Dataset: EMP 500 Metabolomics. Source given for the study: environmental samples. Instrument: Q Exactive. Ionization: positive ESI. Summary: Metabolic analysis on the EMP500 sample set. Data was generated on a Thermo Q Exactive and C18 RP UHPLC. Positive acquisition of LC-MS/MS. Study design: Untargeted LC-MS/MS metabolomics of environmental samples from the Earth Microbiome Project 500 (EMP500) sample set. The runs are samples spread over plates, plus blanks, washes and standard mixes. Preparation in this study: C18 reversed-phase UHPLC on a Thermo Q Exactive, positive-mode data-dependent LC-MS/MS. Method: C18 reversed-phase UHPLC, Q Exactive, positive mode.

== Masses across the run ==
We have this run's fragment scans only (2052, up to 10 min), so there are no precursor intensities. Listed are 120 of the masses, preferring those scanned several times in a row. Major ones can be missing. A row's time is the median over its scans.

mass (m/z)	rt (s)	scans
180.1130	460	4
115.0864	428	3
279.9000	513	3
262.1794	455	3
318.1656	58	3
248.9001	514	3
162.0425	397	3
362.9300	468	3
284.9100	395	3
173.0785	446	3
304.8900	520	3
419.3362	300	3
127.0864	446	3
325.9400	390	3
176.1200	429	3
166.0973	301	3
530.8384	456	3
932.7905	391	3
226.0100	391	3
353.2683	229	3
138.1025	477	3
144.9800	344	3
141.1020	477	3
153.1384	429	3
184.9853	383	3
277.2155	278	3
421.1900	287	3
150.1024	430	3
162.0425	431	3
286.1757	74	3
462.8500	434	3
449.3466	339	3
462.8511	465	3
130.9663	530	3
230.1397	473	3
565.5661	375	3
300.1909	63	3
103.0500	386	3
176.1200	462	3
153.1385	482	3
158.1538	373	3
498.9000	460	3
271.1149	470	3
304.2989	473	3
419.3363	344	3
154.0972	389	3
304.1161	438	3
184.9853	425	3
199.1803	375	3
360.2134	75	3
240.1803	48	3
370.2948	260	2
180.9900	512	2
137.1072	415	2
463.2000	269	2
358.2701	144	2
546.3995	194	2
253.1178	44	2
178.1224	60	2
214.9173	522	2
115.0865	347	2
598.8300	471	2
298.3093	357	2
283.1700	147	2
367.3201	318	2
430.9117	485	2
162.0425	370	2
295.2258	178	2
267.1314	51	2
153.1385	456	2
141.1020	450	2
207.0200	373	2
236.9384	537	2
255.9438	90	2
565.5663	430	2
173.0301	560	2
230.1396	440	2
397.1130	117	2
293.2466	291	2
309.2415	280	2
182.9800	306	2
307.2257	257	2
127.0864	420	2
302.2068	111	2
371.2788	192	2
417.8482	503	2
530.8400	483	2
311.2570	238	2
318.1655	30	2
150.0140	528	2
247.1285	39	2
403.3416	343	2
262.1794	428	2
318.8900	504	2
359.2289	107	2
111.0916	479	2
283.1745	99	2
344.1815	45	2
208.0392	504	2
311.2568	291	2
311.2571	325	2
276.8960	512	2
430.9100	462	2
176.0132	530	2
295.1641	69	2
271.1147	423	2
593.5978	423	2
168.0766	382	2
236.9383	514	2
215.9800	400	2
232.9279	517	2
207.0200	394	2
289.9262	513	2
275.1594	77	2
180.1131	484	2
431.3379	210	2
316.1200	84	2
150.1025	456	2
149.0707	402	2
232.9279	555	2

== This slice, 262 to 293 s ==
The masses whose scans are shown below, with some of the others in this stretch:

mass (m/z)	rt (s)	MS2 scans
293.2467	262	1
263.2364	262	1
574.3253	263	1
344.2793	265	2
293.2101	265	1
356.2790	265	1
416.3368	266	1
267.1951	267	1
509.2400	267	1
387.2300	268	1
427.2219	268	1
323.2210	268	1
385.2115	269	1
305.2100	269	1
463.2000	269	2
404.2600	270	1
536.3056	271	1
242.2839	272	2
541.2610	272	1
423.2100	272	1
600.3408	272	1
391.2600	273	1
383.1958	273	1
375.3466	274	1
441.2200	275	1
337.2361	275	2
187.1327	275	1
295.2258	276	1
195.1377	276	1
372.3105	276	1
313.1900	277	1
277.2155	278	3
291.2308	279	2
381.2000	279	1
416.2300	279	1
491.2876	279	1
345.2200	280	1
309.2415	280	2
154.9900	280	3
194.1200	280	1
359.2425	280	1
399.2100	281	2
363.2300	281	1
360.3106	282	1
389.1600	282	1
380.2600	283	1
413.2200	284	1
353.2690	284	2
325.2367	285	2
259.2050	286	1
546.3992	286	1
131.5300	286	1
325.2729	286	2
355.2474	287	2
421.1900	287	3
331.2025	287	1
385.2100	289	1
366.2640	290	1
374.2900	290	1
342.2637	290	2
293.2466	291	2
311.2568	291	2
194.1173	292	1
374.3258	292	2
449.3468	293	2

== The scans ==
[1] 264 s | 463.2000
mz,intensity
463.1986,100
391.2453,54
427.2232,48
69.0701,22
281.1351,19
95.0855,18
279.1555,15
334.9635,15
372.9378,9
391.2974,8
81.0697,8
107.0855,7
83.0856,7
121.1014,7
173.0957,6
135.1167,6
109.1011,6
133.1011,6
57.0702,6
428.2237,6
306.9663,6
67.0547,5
Mass differences fit HCl to 427.2232. Fragments with one fitting formula: 135.1167 C10H15+, 133.1011 C10H13+, 121.1014 C9H13+, 109.1011 C8H13+, 107.0855 C8H11+, 95.0855 C7H11+, 83.0856 C6H11+, 81.0697 C6H9+, 69.0701 C5H9+, 67.0547 C5H7+, 57.0702 C4H9+. No confident formula. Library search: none.

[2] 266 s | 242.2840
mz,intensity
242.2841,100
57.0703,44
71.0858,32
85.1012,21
The ion is C16H36N+. Confidence 1.00. Likely class: Organonitrogen compounds.
Annotated peaks: m/z 57.0703 C4H9+ (C12H27N lost) | m/z 71.0858 C5H11+ (C11H25N lost) | m/z 85.1012 C6H13+ (C10H23N lost) | m/z 242.2841 precursor

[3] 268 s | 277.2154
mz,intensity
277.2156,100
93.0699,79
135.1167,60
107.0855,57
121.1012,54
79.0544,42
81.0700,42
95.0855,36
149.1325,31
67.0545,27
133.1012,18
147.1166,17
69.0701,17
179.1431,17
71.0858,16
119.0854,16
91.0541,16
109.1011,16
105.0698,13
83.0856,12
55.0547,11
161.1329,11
The ion is C18H29O2+. Confidence 1.00.
Annotated peaks: m/z 55.0547 C4H7+ | m/z 67.0545 C5H7+ | m/z 69.0701 C5H9+ | m/z 71.0858 C5H11+ | m/z 79.0544 C6H7+ (C12H22O2 lost) | m/z 81.0700 C6H9+ (C12H20O2 lost) | m/z 83.0856 C6H11+ (C12H18O2 lost) | m/z 91.0541 C7H7+ (C11H22O2 lost) | m/z 93.0699 C7H9+ (C11H20O2 lost) | m/z 95.0855 C7H11+ (C11H18O2 lost) | m/z 105.0698 C8H9+ (C10H20O2 lost) | m/z 107.0855 C8H11+ (C10H18O2 lost) | m/z 109.1011 C8H13+ (C10H16O2 lost) | m/z 119.0854 C9H11+ (C9H18O2 lost) | m/z 121.1012 C9H13+ (C9H16O2 lost) | m/z 133.1012 C10H13+ (C8H16O2 lost) | m/z 135.1167 C10H15+ (C8H14O2 lost) | m/z 147.1166 C11H15+ (C7H14O2 lost) | m/z 149.1325 C11H17+ (C7H12O2 lost) | m/z 161.1329 C12H17+ (C6H12O2 lost) | m/z 179.1431 C12H19O+ (C6H10O lost) | m/z 277.2156 precursor

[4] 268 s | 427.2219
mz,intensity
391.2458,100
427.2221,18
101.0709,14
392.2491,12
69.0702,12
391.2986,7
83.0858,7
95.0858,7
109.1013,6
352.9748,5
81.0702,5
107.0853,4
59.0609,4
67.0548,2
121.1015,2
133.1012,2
Mass differences fit HCl to 391.2458. Fragments with one fitting formula: 109.1013 C8H13+, 101.0709 C4H9N2O+, 95.0858 C7H11+, 83.0858 C6H11+, 69.0702 C5H9+. No confident formula. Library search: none.

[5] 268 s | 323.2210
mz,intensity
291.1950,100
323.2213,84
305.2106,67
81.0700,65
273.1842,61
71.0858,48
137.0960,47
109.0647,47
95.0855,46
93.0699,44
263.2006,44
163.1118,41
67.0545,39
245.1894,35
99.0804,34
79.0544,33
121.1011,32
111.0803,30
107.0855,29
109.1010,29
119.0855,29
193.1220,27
The ion is C19H31O4+. Confidence 1.00.
Annotated peaks: m/z 67.0545 C5H7+ | m/z 71.0858 C5H11+ | m/z 79.0544 C6H7+ | m/z 81.0700 C6H9+ | m/z 93.0699 C7H9+ | m/z 95.0855 C7H11+ | m/z 99.0804 C6H11O+ | m/z 107.0855 C8H11+ | m/z 109.0647 C7H9O+ | m/z 109.1010 C8H13+ | m/z 111.0803 C7H11O+ | m/z 119.0855 C9H11+ | m/z 121.1011 C9H13+ | m/z 137.0960 C9H13O+ (C10H18O3 lost) | m/z 163.1118 C11H15O+ (C8H16O3 lost) | m/z 193.1220 C12H17O2+ (C7H14O2 lost) | m/z 245.1894 C17H25O+ (C2H6O3 lost) | m/z 263.2006 C17H27O2+ (C2H4O2 lost) | m/z 273.1842 C18H25O2+ | m/z 291.1950 C18H27O3+ (CH4O lost) | m/z 305.2106 C19H29O3+ (H2O lost) | m/z 323.2213 precursor

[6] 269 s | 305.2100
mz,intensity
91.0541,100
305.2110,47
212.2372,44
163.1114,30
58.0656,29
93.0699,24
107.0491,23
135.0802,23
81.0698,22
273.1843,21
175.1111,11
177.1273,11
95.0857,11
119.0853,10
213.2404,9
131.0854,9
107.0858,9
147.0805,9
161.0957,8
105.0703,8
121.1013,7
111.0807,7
The ion is C19H29O3+. Confidence 0.99.
Annotated peaks: m/z 81.0698 C6H9+ | m/z 91.0541 C7H7+ | m/z 93.0699 C7H9+ | m/z 95.0857 C7H11+ | m/z 105.0703 C8H9+ | m/z 107.0491 C7H7O+ (C12H22O2 lost) | m/z 107.0858 C8H11+ (C11H18O3 lost) | m/z 111.0807 C7H11O+ (C12H18O2 lost) | m/z 119.0853 C9H11+ (C10H18O3 lost) | m/z 121.1013 C9H13+ (C10H16O3 lost) | m/z 131.0854 C10H11+ (C9H18O3 lost) | m/z 135.0802 C9H11O+ (C10H18O2 lost) | m/z 147.0805 C10H11O+ (C9H18O2 lost) | m/z 161.0957 C11H13O+ (C8H16O2 lost) | m/z 163.1114 C11H15O+ (C8H14O2 lost) | m/z 175.1111 C12H15O+ (C7H14O2 lost) | m/z 177.1273 C12H17O+ (C7H12O2 lost) | m/z 273.1843 C18H25O2+ (CH4O lost) | m/z 305.2110 precursor

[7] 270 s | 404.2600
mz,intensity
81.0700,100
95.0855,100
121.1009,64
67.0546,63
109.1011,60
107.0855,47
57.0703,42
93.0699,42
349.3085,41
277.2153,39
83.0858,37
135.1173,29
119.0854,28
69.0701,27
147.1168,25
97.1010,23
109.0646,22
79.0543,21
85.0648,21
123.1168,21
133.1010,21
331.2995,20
Fragments with one fitting formula: 147.1168 C11H15+, 135.1173 C10H15+, 133.1010 C10H13+, 123.1168 C9H15+, 121.1009 C9H13+, 119.0854 C9H11+, 109.1011 C8H13+, 107.0855 C8H11+, 97.1010 C7H13+, 95.0855 C7H11+, 93.0699 C7H9+, 83.0858 C6H11+, 81.0700 C6H9+, 79.0543 C6H7+, 69.0701 C5H9+, 67.0546 C5H7+, 57.0703 C4H9+. No confident formula. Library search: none.

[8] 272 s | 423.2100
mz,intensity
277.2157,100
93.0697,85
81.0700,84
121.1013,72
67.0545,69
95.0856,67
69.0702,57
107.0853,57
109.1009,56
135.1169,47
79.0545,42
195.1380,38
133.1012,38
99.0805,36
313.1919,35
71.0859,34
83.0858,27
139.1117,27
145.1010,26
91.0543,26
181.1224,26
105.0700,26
Fragments with one fitting formula: 145.1010 C11H13+, 139.1117 C9H15O+, 135.1169 C10H15+, 133.1012 C10H13+, 121.1013 C9H13+, 109.1009 C8H13+, 107.0853 C8H11+, 105.0700 C8H9+, 99.0805 C6H11O+, 95.0856 C7H11+, 93.0697 C7H9+, 91.0543 C7H7+, 83.0858 C6H11+, 81.0700 C6H9+, 79.0545 C6H7+, 71.0859 C5H11+, 69.0702 C5H9+, 67.0545 C5H7+. Commonly read as 91.0543 (benzyl or tropylium), though other structures fit. No confident formula. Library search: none.

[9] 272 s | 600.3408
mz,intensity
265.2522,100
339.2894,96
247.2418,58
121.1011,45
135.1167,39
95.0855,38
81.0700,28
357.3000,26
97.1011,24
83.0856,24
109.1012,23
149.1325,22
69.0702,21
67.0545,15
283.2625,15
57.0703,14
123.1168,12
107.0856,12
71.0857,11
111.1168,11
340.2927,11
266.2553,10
Tentatively the lipid SQMG 18:1 (C27H50O11S, [M+NH4]+). Confidence 0.57.
Annotated peaks: m/z 57.0703 C4H9+ | m/z 67.0545 C5H7+ | m/z 69.0702 C5H9+ | m/z 71.0857 C5H11+ | m/z 81.0700 C6H9+ | m/z 83.0856 C6H11+ | m/z 95.0855 C7H11+ | m/z 97.1011 C7H13+ | m/z 107.0856 C8H11+ | m/z 109.1012 C8H13+ | m/z 111.1168 C8H15+ | m/z 121.1011 C9H13+ | m/z 123.1168 C9H15+ | m/z 135.1167 C10H15+ | m/z 149.1325 C11H17+ | m/z 247.2418 C18H31+ | m/z 265.2522 C18H33O+ | m/z 283.2625 C18H35O2+ | m/z 339.2894 C21H39O3+ | m/z 357.3000 C21H41O4+

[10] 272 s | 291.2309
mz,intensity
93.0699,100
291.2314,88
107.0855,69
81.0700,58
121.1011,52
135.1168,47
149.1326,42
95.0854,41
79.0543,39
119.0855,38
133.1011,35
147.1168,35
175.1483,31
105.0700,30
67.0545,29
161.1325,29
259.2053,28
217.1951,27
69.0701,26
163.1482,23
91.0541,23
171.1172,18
The ion is C19H31O2+. Confidence 1.00. Likely class: Fatty Acyls.
Annotated peaks: m/z 67.0545 C5H7+ | m/z 69.0701 C5H9+ | m/z 79.0543 C6H7+ | m/z 81.0700 C6H9+ | m/z 91.0541 C7H7+ | m/z 93.0699 C7H9+ (C12H22O2 lost) | m/z 95.0854 C7H11+ (C12H20O2 lost) | m/z 105.0700 C8H9+ (C11H22O2 lost) | m/z 107.0855 C8H11+ (C11H20O2 lost) | m/z 119.0855 C9H11+ (C10H20O2 lost) | m/z 121.1011 C9H13+ (C10H18O2 lost) | m/z 133.1011 C10H13+ (C9H18O2 lost) | m/z 135.1168 C10H15+ (C9H16O2 lost) | m/z 147.1168 C11H15+ (C8H16O2 lost) | m/z 149.1326 C11H17+ (C8H14O2 lost) | m/z 161.1325 C12H17+ (C7H14O2 lost) | m/z 163.1482 C12H19+ (C7H12O2 lost) | m/z 175.1483 C13H19+ (C6H12O2 lost) | m/z 217.1951 C16H25+ (C3H6O2 lost) | m/z 259.2053 C18H27O+ (CH4O lost) | m/z 291.2314 precursor

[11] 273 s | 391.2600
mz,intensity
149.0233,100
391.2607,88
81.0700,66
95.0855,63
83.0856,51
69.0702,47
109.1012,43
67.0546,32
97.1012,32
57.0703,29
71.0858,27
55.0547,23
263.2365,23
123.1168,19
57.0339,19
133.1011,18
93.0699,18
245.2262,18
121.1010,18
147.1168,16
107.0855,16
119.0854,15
Fragments with one fitting formula: 147.1168 C11H15+, 133.1011 C10H13+, 123.1168 C9H15+, 121.1010 C9H13+, 119.0854 C9H11+, 109.1012 C8H13+, 107.0855 C8H11+, 97.1012 C7H13+, 95.0855 C7H11+, 93.0699 C7H9+, 83.0856 C6H11+, 81.0700 C6H9+, 71.0858 C5H11+, 69.0702 C5H9+, 67.0546 C5H7+, 57.0703 C4H9+, 57.0339 C3H5O+, 55.0547 C4H7+. Tentative formulas, best first: C20H40O5P+ 0.22; C22H35N2O4+ 0.11. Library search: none.

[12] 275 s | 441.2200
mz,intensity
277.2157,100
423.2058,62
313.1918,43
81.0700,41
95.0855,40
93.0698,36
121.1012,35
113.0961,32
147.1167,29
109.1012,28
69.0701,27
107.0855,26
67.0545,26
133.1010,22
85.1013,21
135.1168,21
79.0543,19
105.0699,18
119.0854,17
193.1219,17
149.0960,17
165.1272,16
Fragments with one fitting formula: 147.1167 C11H15+, 135.1168 C10H15+, 133.1010 C10H13+, 121.1012 C9H13+, 119.0854 C9H11+, 113.0961 C7H13O+, 109.1012 C8H13+, 107.0855 C8H11+, 105.0699 C8H9+, 95.0855 C7H11+, 93.0698 C7H9+, 85.1013 C6H13+, 81.0700 C6H9+, 79.0543 C6H7+, 69.0701 C5H9+, 67.0545 C5H7+. No confident formula. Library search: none.

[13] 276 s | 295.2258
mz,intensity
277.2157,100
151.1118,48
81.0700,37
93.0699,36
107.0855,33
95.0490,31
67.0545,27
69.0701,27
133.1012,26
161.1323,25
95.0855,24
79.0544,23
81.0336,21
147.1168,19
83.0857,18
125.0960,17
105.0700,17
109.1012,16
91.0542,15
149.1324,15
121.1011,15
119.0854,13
Tentatively the lipid FA 18:3;O (C18H30O3, [M+H]+). Confidence 0.56.
Annotated peaks: m/z 67.0545 C5H7+ | m/z 69.0701 C5H9+ | m/z 79.0544 C6H7+ | m/z 81.0336 C5H5O+ | m/z 81.0700 C6H9+ | m/z 83.0857 C6H11+ | m/z 91.0542 C7H7+ | m/z 93.0699 C7H9+ | m/z 95.0490 C6H7O+ | m/z 95.0855 C7H11+ | m/z 105.0700 C8H9+ (C10H22O3 lost) | m/z 107.0855 C8H11+ (C10H20O3 lost) | m/z 109.1012 C8H13+ (C10H18O3 lost) | m/z 119.0854 C9H11+ (C9H20O3 lost) | m/z 121.1011 C9H13+ (C9H18O3 lost) | m/z 125.0960 C8H13O+ (C10H18O2 lost) | m/z 133.1012 C10H13+ (C8H18O3 lost) | m/z 147.1168 C11H15+ (C7H16O3 lost) | m/z 149.1324 C11H17+ (C7H14O3 lost) | m/z 151.1118 C10H15O+ (C8H16O2 lost) | m/z 161.1323 C12H17+ (C6H14O3 lost) | m/z 277.2157 C18H29O2+ (H2O lost)

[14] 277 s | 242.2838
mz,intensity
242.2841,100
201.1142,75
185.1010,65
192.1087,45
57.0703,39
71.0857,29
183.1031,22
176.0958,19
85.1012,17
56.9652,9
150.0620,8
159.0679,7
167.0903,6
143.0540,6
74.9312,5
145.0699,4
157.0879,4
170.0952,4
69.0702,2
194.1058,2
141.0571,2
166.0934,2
The ion is C16H36N+. Some main peaks are unassigned, so the spectrum may be mixed.

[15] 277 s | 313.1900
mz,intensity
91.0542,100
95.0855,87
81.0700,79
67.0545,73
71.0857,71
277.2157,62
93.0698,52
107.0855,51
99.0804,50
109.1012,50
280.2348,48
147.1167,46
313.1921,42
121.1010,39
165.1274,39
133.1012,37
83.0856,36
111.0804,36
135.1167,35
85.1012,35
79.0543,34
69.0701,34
Tentative formulas, best first: C19H25N2O2+ 0.54. Top candidate: [M+H]+ of C19H24N2O2. If C19H25N2O2+: peaks explained: 165.1274 C11H17O+, 147.1167 C11H15+, 135.1167 C10H15+, 133.1012 C10H13+, 121.1010 C9H13+, 111.0804 C7H11O+, 109.1012 C8H13+, 107.0855 C8H11+, 99.0804 C6H11O+, 95.0855 C7H11+, 93.0698 C7H9+, 91.0542 C7H7+, 85.1012 C6H13+, 83.0856 C6H11+, 81.0700 C6H9+, 79.0543 C6H7+, 71.0857 C5H11+, 69.0701 C5H9+, 67.0545 C5H7+. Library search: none.

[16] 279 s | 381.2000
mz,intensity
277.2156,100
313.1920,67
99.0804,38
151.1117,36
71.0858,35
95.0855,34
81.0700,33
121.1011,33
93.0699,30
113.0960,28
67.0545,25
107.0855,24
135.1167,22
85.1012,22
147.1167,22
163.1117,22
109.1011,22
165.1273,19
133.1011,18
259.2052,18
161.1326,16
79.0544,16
Fragments with one fitting formula: 161.1326 C12H17+, 147.1167 C11H15+, 135.1167 C10H15+, 133.1011 C10H13+, 121.1011 C9H13+, 109.1011 C8H13+, 107.0855 C8H11+, 95.0855 C7H11+, 93.0699 C7H9+, 85.1012 C6H13+, 81.0700 C6H9+, 79.0544 C6H7+, 71.0858 C5H11+, 67.0545 C5H7+. Tentative formulas, best first: C19H29N2O6+ 0.24. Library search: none.

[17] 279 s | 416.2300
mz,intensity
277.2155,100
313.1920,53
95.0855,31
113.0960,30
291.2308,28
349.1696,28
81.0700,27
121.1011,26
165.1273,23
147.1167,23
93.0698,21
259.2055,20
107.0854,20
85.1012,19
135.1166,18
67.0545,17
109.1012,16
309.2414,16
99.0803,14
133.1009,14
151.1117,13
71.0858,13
Fragments with one fitting formula: 147.1167 C11H15+, 135.1166 C10H15+, 133.1009 C10H13+, 121.1011 C9H13+, 109.1012 C8H13+, 107.0854 C8H11+, 95.0855 C7H11+, 93.0698 C7H9+, 85.1012 C6H13+, 81.0700 C6H9+, 71.0858 C5H11+, 67.0545 C5H7+. No confident formula. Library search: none.

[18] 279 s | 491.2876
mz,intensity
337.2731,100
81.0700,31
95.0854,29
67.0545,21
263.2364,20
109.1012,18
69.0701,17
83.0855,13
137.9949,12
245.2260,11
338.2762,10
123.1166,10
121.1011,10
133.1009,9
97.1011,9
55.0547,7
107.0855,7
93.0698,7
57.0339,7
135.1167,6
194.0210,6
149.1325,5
Fragments with one fitting formula: 135.1167 C10H15+, 133.1009 C10H13+, 123.1166 C9H15+, 121.1011 C9H13+, 109.1012 C8H13+, 107.0855 C8H11+, 97.1011 C7H13+, 95.0854 C7H11+, 93.0698 C7H9+, 83.0855 C6H11+, 81.0700 C6H9+, 69.0701 C5H9+, 67.0545 C5H7+, 57.0339 C3H5O+, 55.0547 C4H7+. Tentative formulas, best first: C23H44N2O7P+ 0.12. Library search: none.

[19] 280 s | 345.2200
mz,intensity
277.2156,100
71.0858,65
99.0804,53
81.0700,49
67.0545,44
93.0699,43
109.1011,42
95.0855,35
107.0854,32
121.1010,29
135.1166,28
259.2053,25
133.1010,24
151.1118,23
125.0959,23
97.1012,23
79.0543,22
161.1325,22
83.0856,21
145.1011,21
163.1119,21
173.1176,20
Fragments with one fitting formula: 173.1176 C9H17O3+, 163.1119 C11H15O+, 161.1325 C12H17+, 151.1118 C10H15O+, 145.1011 C11H13+, 135.1166 C10H15+, 133.1010 C10H13+, 121.1010 C9H13+, 109.1011 C8H13+, 107.0854 C8H11+, 97.1012 C7H13+, 95.0855 C7H11+, 93.0699 C7H9+, 83.0856 C6H11+, 81.0700 C6H9+, 79.0543 C6H7+, 71.0858 C5H11+, 67.0545 C5H7+. No confident formula. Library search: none.

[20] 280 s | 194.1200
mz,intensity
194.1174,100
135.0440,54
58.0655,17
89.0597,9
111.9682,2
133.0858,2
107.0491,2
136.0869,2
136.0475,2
C11H16NO2+; most likely C11H15NO2 as [M+H]+. No structure assigned. Confidence 0.83.
Candidates for C11H15NO2 [M+H]+, with the chance of each: Butyl 4-aminobenzoate, CCCCOC(=O)c1ccc(N)cc1 20% | pentyl pyridine-4-carboxylate, CCCCCOC(=O)c1ccncc1 4% | not listed 76%
Annotated peaks: m/z 58.0655 C3H8N+ (C8H8O2 lost) | m/z 135.0440 C8H7O2+ (C3H9N lost) | m/z 194.1174 precursor

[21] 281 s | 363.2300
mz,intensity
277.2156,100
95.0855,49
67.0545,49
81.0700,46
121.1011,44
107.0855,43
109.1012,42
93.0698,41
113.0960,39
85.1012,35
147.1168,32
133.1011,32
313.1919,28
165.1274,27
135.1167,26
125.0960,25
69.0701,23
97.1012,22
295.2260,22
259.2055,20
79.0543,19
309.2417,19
Tentative formulas, best first: C25H31O2+ 0.85. If C25H31O2+: fragment formulas: 259.2055 C18H27O+, 165.1274 C11H17O+, 147.1168 C11H15+, 135.1167 C10H15+, 133.1011 C10H13+, 125.0960 C8H13O+, 121.1011 C9H13+, 113.0960 C7H13O+, 109.1012 C8H13+, 107.0855 C8H11+, 97.1012 C7H13+, 95.0855 C7H11+, 93.0698 C7H9+, 85.1012 C6H13+, 81.0700 C6H9+, 79.0543 C6H7+, 69.0701 C5H9+, 67.0545 C5H7+. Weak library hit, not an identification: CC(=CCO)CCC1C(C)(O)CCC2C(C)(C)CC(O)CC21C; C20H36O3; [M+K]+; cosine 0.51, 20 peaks.

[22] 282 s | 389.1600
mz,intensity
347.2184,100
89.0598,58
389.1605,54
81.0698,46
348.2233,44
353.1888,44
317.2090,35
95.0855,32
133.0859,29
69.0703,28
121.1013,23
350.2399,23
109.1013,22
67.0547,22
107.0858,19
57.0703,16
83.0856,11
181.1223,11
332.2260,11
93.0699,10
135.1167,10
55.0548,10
Fragments with one fitting formula: 135.1167 C10H15+, 133.0859 C6H13O3+, 121.1013 C9H13+, 109.1013 C8H13+, 107.0858 C8H11+, 95.0855 C7H11+, 93.0699 C7H9+, 89.0598 C4H9O2+, 83.0856 C6H11+, 81.0698 C6H9+, 69.0703 C5H9+, 67.0547 C5H7+, 57.0703 C4H9+, 55.0548 C4H7+. Commonly read as 133.0859 (polyethylene glycol unit), 89.0598 (polyethylene glycol unit), though other structures fit. No confident formula. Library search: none.

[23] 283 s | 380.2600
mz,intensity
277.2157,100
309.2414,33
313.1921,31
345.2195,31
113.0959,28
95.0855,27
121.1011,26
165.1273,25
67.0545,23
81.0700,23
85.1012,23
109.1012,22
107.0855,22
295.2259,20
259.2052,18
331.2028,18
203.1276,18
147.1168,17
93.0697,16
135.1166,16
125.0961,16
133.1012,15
Tentative composition C25H34NO2+. This scan alone may not settle the call. Confidence 0.69.
Annotated peaks: m/z 67.0545 C5H7+ | m/z 81.0700 C6H9+ | m/z 85.1012 C6H13+ | m/z 93.0697 C7H9+ | m/z 95.0855 C7H11+ | m/z 107.0855 C8H11+ | m/z 109.1012 C8H13+ | m/z 113.0959 C7H13O+ | m/z 121.1011 C9H13+ | m/z 125.0961 C8H13O+ | m/z 133.1012 C10H13+ | m/z 135.1166 C10H15+ | m/z 147.1168 C11H15+ | m/z 165.1273 C11H17O+ | m/z 259.2052 C18H27O+ (C7H7NO lost) | m/z 277.2157 C18H29O2+ (C7H5N lost) | m/z 345.2195 C25H29O+ (H2O + NH3 lost)

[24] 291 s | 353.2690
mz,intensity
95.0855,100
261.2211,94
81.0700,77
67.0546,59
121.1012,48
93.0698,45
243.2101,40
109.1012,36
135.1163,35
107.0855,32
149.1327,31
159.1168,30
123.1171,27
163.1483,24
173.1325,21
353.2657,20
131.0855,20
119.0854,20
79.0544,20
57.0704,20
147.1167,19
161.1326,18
Tentatively the lipid MG 18:3 (C21H36O4, [M+H]+). Confidence 0.57.
Annotated peaks: m/z 57.0704 C4H9+ | m/z 67.0546 C5H7+ | m/z 79.0544 C6H7+ | m/z 81.0700 C6H9+ | m/z 93.0698 C7H9+ | m/z 95.0855 C7H11+ | m/z 107.0855 C8H11+ | m/z 109.1012 C8H13+ | m/z 119.0854 C9H11+ | m/z 121.1012 C9H13+ | m/z 123.1171 C9H15+ | m/z 131.0855 C10H11+ | m/z 135.1163 C10H15+ | m/z 147.1167 C11H15+ | m/z 149.1327 C11H17+ | m/z 159.1168 C12H15+ | m/z 161.1326 C12H17+ (C9H20O4 lost) | m/z 163.1483 C12H19+ (C9H18O4 lost) | m/z 173.1325 C13H17+ | m/z 243.2101 C18H27+ | m/z 261.2211 C18H29O+ (C3H8O3 lost) | m/z 353.2657 precursor

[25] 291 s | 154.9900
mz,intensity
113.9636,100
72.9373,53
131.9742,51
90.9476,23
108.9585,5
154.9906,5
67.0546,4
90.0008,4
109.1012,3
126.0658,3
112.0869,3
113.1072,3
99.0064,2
Reads as inorganic or metal-containing ion. Confidence 0.80.

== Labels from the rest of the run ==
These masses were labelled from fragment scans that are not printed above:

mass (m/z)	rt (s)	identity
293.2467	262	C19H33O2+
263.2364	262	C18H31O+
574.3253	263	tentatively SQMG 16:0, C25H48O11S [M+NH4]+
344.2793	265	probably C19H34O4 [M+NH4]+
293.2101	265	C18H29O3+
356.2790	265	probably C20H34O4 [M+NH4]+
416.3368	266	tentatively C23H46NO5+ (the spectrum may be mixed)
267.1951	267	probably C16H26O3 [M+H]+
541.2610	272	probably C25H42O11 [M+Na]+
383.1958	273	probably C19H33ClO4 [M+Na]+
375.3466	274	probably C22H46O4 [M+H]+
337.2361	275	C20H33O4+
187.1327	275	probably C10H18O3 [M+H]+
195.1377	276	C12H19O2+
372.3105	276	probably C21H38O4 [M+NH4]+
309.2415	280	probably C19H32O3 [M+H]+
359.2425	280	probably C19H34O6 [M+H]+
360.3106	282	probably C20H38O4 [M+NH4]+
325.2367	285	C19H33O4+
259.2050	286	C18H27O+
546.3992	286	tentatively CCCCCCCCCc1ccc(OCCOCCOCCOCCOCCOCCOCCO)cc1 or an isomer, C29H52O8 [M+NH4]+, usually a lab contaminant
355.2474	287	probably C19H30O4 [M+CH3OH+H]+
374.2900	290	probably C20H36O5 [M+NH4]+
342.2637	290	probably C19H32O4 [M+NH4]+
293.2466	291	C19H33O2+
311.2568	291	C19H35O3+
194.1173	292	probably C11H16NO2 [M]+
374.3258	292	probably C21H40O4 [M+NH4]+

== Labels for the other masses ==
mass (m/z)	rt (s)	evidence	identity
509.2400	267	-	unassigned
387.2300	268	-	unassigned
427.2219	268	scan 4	unassigned
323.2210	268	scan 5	C19H31O4+
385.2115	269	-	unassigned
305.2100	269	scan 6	C19H29O3+
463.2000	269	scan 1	unassigned
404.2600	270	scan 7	unassigned
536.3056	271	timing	probably [M+NH4]+ of the molecule that gives 541.2610 (C25H42O11)
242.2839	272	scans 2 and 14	C16H36N+
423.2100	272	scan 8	unassigned
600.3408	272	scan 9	tentatively SQMG 18:1, C27H50O11S [M+NH4]+
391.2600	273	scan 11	unassigned
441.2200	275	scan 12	unassigned
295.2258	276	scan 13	tentatively FA 18:3;O, C18H30O3 [M+H]+
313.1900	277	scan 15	unassigned
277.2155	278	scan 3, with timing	probably [M+H-H2O]+ of the molecule that gives 295.2258 (tentatively FA 18:3;O)
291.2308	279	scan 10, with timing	probably [M+H-H2O]+ of the molecule that gives 309.2415 (C19H32O3)
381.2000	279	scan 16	unassigned
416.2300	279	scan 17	unassigned
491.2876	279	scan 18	unassigned
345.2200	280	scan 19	unassigned
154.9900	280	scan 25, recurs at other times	probably an inorganic or metal-containing ion (perhaps background, or a peak's tail)
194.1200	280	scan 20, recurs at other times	probably C11H15NO2 [M+H]+ (perhaps background, or a peak's tail)
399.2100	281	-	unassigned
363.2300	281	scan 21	unassigned
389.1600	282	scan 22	unassigned
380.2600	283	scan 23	tentatively C25H34NO2+
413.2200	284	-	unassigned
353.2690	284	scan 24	tentatively MG 18:3, C21H36O4 [M+H]+
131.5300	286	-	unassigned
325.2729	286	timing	probably [M+H-H2O]+ of the molecule that gives 360.3106 (C20H38O4)
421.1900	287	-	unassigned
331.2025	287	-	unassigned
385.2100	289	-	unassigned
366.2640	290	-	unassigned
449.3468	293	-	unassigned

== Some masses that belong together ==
- At 272 s, 2 masses probably come from one molecule, C25H42O11: 541.2610 [M+Na]+ and 536.3056 [M+NH4]+.
- At 276 s, 2 masses probably come from one molecule, tentatively FA 18:3;O (C18H30O3): 295.2258 [M+H]+ and 277.2155 [M+H-H2O]+.
- At 280 s, 2 masses probably come from one molecule, C19H32O3: 309.2415 [M+H]+ and 291.2308 [M+H-H2O]+.
- At 282 s, 2 masses probably come from one molecule, C20H38O4: 360.3106 [M+NH4]+ and 325.2729 [M+H-H2O]+.